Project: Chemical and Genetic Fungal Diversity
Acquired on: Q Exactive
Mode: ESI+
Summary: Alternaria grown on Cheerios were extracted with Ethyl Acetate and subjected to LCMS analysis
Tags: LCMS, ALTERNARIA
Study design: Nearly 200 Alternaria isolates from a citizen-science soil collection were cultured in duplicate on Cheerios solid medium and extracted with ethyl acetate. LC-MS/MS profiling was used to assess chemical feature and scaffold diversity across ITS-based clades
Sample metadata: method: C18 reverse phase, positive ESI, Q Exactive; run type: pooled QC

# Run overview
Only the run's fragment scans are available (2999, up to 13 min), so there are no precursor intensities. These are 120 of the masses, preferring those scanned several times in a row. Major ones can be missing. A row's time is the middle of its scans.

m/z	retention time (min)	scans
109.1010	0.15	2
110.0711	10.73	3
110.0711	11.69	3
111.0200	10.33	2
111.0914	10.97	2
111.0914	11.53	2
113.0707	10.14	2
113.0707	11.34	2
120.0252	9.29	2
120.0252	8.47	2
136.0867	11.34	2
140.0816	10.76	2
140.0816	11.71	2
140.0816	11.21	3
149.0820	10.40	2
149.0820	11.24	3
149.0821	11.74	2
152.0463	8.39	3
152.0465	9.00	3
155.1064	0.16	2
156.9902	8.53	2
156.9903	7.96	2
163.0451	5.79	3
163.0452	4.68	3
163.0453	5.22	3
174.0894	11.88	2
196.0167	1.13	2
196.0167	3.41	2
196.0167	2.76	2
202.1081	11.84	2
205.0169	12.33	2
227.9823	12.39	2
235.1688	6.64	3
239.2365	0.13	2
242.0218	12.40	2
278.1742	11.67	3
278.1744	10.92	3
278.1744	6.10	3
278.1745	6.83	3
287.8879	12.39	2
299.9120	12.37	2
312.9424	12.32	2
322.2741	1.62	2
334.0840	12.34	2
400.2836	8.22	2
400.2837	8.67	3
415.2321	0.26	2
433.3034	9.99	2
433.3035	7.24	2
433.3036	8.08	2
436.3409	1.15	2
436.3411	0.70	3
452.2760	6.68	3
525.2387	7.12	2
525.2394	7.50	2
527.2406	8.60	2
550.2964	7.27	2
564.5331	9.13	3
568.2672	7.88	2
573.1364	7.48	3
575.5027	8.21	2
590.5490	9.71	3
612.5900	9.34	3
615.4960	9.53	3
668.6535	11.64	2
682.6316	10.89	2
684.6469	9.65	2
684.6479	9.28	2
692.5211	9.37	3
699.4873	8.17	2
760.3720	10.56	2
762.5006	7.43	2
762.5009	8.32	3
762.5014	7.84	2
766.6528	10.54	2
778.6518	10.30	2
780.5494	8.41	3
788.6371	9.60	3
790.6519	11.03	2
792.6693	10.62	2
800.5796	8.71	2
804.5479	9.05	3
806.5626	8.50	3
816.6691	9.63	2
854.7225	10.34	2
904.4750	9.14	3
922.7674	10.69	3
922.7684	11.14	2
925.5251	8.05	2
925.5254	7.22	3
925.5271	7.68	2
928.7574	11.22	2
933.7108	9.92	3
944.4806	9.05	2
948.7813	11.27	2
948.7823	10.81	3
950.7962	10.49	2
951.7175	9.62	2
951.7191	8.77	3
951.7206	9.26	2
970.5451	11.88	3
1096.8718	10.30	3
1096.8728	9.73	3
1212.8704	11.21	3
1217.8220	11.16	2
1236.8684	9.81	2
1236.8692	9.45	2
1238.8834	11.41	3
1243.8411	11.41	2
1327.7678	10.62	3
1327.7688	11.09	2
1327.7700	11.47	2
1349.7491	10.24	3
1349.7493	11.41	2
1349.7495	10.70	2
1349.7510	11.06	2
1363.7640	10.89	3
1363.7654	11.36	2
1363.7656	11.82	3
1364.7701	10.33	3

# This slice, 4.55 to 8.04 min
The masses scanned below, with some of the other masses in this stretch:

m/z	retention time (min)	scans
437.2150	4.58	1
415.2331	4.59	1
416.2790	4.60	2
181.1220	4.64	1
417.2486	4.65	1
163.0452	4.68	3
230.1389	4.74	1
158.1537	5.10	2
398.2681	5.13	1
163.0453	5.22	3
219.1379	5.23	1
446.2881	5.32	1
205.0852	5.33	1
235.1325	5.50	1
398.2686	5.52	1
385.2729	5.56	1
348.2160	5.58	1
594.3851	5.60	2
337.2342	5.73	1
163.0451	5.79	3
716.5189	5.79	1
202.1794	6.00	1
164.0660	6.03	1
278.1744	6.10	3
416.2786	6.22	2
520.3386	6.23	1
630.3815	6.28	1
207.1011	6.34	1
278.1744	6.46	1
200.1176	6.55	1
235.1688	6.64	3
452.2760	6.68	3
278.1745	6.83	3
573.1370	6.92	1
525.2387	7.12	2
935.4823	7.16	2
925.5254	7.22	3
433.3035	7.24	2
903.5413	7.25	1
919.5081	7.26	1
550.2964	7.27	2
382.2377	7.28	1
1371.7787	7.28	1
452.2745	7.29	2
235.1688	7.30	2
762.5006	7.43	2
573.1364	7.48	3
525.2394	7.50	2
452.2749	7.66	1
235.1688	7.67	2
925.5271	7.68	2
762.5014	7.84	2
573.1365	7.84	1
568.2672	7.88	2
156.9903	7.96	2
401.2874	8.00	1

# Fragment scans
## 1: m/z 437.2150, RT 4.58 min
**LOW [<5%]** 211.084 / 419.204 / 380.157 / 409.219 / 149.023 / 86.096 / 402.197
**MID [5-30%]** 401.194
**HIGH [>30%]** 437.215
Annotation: Neutral losses: H2O to 419.204, CO to 409.219, 2 H2O to 401.194. Likely Tentoxin, CC(C)CC1NC(=O)C(C)N(C)C(=O)CNC(=O)C(=Cc2ccccc2)N(C)C1=O or a close isomer (C22H30N4O4, [M+Na]+). This scan alone may not settle the call. Confidence 0.75.

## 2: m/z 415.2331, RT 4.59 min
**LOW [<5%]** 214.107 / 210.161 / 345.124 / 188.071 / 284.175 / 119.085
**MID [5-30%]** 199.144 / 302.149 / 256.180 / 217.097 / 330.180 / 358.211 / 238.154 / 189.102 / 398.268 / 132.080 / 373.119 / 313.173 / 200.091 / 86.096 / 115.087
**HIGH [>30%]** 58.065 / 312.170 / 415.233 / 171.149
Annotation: Appears at about the same time as scan 1, and the two masses fit one molecule, C22H30N4O4, as [M+Na]+ there and [M+H]+ here. Level 3: C22H30N4O4 | [M+H]+ | Tentoxin or isomer | CC(C)CC1NC(=O)C(C)N(C)C(=O)CNC(=O)C(=Cc2ccccc2)N(C)C1=O

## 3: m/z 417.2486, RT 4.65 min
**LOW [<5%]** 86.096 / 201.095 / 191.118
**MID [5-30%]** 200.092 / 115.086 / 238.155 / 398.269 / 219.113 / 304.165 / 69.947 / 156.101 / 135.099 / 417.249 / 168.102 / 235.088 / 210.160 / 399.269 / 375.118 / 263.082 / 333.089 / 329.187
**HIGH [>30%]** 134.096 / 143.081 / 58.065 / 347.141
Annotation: Likely formula C22H32N4O4 ([M+H]+, ion C22H33N4O4+). Confidence 0.95.
Ranked candidates for C22H32N4O4 [M+H]+: 11% CC(C)CC1N=C(O)C(C)N(C)C(=O)CN=C(O)C(Cc2ccccc2)N(C)C1=O; 89% something else

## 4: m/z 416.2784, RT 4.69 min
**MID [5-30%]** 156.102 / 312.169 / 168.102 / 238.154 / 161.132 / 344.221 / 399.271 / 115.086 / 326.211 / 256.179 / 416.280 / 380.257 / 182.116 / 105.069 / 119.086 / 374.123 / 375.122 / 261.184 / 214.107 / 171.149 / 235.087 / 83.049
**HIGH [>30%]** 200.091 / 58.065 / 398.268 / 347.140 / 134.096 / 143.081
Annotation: Likely formula C25H37NO4 ([M+H]+, ion C25H38NO4+). Confidence 0.96.
Ranked candidates for C25H37NO4 [M+H]+: 27% CC1CC(C)C2C(C=CC(C3(C)OC3C)C2C(=O)C2=C(O)C(C(C)C)N(C)C2=O)C1; 73% something else

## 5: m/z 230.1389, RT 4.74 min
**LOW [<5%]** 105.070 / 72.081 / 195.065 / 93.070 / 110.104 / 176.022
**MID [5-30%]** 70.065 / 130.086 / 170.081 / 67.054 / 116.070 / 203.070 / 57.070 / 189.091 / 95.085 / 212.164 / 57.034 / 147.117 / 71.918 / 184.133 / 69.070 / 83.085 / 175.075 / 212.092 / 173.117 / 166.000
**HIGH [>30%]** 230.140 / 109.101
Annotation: Neutral losses: CH2O2 to 184.133. Best ion formula, uncertain: C11H20NO4+. Another ion of the same compound would help confirm this. Confidence 0.74.

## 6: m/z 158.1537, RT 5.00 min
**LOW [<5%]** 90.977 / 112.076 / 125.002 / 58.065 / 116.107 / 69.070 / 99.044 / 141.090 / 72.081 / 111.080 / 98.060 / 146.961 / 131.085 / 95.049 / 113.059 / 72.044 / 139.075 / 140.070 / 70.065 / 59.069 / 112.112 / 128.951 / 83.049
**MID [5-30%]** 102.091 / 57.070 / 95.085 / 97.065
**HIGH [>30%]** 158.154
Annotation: Likely formula C9H19NO ([M+H]+, ion C9H20NO+). Confidence 0.91.

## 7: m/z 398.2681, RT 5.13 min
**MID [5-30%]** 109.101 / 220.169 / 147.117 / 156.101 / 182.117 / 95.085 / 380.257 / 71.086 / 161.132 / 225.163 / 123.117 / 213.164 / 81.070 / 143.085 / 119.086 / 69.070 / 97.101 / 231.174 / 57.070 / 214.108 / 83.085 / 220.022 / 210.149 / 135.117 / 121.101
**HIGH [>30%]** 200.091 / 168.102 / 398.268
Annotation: Neutral losses: H2O to 380.257. Best ion formula, uncertain: C25H36NO3+. Confidence 0.59.
Ranked candidates: 14% CC1CC(C)C2C(C=CC(C3(C)OC3C)C2C(=O)C2=C(O)C(C(C)C)N(C)C2=O)C1 as [M+H-H2O]+; 4% CC=C(C)C1C(C)=CC2C=CCC(C)C2C1C(O)=C1C(=O)C(C(C)C)N(C)C1=O as [M+H]+ (in silico); 82% something else

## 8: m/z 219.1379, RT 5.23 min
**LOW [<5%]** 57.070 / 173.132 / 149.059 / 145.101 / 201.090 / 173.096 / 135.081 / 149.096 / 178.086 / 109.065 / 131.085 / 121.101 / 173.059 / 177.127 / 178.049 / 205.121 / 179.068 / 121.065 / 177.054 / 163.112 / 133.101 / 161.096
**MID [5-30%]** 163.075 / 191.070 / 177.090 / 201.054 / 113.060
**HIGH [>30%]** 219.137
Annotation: Ion formula C14H19O2+; adduct and structure open. Confidence 0.93.

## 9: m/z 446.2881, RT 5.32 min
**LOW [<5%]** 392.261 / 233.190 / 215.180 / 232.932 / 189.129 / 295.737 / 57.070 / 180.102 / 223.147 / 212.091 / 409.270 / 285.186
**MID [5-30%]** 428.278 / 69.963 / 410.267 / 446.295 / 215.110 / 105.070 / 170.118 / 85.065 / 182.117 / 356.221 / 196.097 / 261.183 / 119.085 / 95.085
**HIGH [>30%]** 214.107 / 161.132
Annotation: Likely formula C26H39NO5 ([M+H]+, ion C26H40NO5+). Confidence 0.93.

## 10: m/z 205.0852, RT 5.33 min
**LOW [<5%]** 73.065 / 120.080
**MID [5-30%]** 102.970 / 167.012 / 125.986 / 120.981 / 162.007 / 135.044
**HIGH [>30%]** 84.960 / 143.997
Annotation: Ion formula C12H13O3+; adduct and structure open. This scan alone may not settle the call. Much of the strong signal is not assigned to this ion.

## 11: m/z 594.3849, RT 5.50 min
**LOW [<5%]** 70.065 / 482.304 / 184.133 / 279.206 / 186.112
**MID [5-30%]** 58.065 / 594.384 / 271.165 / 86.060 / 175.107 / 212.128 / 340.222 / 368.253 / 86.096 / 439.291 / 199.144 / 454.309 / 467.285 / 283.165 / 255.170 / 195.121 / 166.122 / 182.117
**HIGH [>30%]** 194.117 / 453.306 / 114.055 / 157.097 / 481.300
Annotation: Likely formula C30H51N5O7 ([M+H]+, ion C30H52N5O7+). Confidence 0.99. Likely class: Peptidomimetics.

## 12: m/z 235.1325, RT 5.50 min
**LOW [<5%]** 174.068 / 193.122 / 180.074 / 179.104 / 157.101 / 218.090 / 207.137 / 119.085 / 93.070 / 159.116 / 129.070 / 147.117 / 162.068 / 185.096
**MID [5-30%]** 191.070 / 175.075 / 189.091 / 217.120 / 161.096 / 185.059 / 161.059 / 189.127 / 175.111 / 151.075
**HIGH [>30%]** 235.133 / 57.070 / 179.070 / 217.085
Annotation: Ion formula C14H19O3+; adduct and structure open. Confidence 1.00.
Ranked candidates for C14H18O3 [M+H]+: 15% Stiripentol, CC(C)(C)C(O)C=Cc1ccc2c(c1)OCO2; 85% something else

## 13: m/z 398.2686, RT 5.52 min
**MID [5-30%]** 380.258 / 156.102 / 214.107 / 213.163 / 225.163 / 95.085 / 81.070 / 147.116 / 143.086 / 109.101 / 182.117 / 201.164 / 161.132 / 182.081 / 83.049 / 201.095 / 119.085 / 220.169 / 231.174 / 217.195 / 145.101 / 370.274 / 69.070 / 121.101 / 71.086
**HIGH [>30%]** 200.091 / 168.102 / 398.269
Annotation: Neutral losses: H2O to 380.258. Best ion formula, uncertain: C25H36NO3+. Confidence 0.59.
Ranked candidates: 14% CC1CC(C)C2C(C=CC(C3(C)OC3C)C2C(=O)C2=C(O)C(C(C)C)N(C)C2=O)C1 as [M+H-H2O]+; 4% CC=C(C)C1C(C)=CC2C=CCC(C)C2C1C(O)=C1C(=O)C(C(C)C)N(C)C1=O as [M+H]+ (in silico); 82% something else

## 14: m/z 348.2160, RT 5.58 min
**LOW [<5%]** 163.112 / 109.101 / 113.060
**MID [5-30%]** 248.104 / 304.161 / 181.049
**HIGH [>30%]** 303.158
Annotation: Ion formula C20H30NO4+; adduct and structure open. Confidence 0.96.

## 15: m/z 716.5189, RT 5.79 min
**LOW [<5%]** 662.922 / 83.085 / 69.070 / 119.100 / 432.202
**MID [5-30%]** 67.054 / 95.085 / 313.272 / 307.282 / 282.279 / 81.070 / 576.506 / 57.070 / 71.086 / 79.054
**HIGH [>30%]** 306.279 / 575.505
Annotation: Fragments are those of a phosphatidylethanolamine. Mass fits PE 34:2, C39H74NO8P, as [M+H]+.

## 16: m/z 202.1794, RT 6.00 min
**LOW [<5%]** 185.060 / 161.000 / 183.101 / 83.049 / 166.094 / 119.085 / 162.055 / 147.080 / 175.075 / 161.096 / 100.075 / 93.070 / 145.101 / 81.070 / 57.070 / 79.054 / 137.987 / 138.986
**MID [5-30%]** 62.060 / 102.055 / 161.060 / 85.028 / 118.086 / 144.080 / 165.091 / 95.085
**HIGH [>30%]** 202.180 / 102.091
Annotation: Ion formula C11H24NO2+; adduct and structure open. Confidence 0.96.
Ranked candidates for C11H23NO2 [M+H]+: 23% 4-Hydroxy-1-(2-hydroxyethyl)-2,2,6,6-tetramethylpiperidine, CC1(C)CC(O)CC(C)(C)N1CCO; 77% something else

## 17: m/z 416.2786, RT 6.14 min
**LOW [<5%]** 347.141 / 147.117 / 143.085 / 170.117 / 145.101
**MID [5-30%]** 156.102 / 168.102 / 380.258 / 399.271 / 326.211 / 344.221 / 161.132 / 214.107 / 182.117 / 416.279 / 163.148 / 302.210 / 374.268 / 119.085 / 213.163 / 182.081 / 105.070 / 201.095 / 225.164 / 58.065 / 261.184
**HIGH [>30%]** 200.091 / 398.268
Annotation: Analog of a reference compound (CCC(C)c1c(O)c(C(=O)C2C3C(C)CC(C)CC3C=CC2C2(C)OC2C)c(O)n1C); mass difference -14.0157, -CH2. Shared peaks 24, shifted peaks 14. Likely C25H37NO4, observed as [M+H]+. Probably one CH2 fewer (demethylated form or lower homolog); the site is not known.

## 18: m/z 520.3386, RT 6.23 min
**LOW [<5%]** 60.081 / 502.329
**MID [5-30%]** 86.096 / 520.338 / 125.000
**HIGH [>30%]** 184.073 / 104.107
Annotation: lysophosphatidylcholine; LPC 18:2; C26H50NO7P; [M+H]+.

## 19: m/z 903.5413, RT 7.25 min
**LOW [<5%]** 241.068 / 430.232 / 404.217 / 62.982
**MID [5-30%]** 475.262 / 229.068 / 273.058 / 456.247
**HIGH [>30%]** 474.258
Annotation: Best ion formula, uncertain: C48H80NaO14+. Confidence 0.51.

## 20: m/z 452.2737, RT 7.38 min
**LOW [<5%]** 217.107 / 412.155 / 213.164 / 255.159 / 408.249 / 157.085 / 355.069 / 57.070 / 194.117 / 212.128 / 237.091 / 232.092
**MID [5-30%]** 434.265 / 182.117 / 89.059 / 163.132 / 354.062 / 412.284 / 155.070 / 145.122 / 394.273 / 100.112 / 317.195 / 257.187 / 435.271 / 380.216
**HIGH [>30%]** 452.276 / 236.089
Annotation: Tentatively Antibiotic PF 1052, CCC(C)C1C(=O)C(=C(O)C2C3C(C)CC(C)CC3C=CC2C2(C)OC2C)C(=O)N1C or a related isomer (C26H39NO4, [M+Na]+). Confidence 0.55.

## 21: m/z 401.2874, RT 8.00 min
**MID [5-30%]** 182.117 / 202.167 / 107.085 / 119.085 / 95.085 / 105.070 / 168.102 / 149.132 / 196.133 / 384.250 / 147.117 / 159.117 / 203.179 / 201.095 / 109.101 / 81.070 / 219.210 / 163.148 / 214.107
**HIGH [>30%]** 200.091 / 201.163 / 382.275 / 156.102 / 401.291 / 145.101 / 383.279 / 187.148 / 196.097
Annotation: By mass alone: 156.102 C8H14NO2+, 145.101 C11H13+, 119.085 C9H11+, 107.085 C8H11+, 95.085 C7H11+.

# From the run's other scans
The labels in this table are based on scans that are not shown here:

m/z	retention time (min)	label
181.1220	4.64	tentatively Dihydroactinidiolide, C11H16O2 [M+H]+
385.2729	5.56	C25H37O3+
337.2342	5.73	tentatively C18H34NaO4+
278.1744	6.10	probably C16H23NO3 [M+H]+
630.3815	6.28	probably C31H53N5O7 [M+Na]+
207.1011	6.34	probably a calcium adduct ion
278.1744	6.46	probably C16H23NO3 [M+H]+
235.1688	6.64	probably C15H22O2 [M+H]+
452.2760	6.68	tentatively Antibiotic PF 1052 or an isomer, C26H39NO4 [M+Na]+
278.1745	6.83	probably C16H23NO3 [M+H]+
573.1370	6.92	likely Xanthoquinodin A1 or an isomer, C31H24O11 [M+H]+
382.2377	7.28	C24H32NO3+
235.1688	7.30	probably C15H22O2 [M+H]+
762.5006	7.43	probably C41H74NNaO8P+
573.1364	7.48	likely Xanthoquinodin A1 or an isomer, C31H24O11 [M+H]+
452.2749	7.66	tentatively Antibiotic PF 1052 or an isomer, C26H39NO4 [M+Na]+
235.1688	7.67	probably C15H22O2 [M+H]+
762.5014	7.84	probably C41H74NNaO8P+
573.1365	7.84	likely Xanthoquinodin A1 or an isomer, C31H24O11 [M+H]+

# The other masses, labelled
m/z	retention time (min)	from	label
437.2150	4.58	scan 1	likely Tentoxin or an isomer, C22H30N4O4 [M+Na]+
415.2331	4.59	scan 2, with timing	probably [M+H]+ of the molecule that gives 437.2150 (likely Tentoxin or an isomer)
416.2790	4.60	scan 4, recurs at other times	probably C25H37NO4 [M+H]+ (perhaps background, or a peak's tail)
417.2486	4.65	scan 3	probably C22H32N4O4 [M+H]+
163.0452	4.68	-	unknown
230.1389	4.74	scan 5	tentatively C11H20NO4+
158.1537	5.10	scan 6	probably C9H19NO [M+H]+
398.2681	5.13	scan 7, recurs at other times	tentatively C25H36NO3+ (perhaps background, or a peak's tail)
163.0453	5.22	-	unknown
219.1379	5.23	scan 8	C14H19O2+
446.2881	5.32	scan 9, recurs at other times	probably C26H39NO5 [M+H]+ (perhaps background, or a peak's tail)
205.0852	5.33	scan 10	probably C12H13O3+ (the spectrum may be mixed)
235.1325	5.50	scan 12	C14H19O3+
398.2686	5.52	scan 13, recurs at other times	tentatively C25H36NO3+ (perhaps background, or a peak's tail)
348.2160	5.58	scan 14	C20H30NO4+
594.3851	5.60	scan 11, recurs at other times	probably C30H51N5O7 [M+H]+ (perhaps background, or a peak's tail)
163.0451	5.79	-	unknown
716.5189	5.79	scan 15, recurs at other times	PE 34:2, C39H74NO8P [M+H]+ (perhaps background, or a peak's tail)
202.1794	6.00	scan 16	C11H24NO2+
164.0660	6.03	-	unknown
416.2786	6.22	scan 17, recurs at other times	probably C25H37NO4 [M+H]+ (perhaps background, or a peak's tail)
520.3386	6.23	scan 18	LPC 18:2, C26H50NO7P [M+H]+
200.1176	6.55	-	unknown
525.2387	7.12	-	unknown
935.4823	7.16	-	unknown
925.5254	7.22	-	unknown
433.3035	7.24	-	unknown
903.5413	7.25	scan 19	tentatively C48H80NaO14+
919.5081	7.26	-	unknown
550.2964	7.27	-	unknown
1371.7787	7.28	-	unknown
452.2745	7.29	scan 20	tentatively Antibiotic PF 1052 or an isomer, C26H39NO4 [M+Na]+
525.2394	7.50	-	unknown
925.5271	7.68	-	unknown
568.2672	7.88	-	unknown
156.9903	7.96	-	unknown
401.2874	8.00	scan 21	unknown

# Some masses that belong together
- At 4.58 min, 2 masses probably come from one molecule, likely Tentoxin or an isomer (C22H30N4O4): 437.2150 [M+Na]+ and 415.2331 [M+H]+.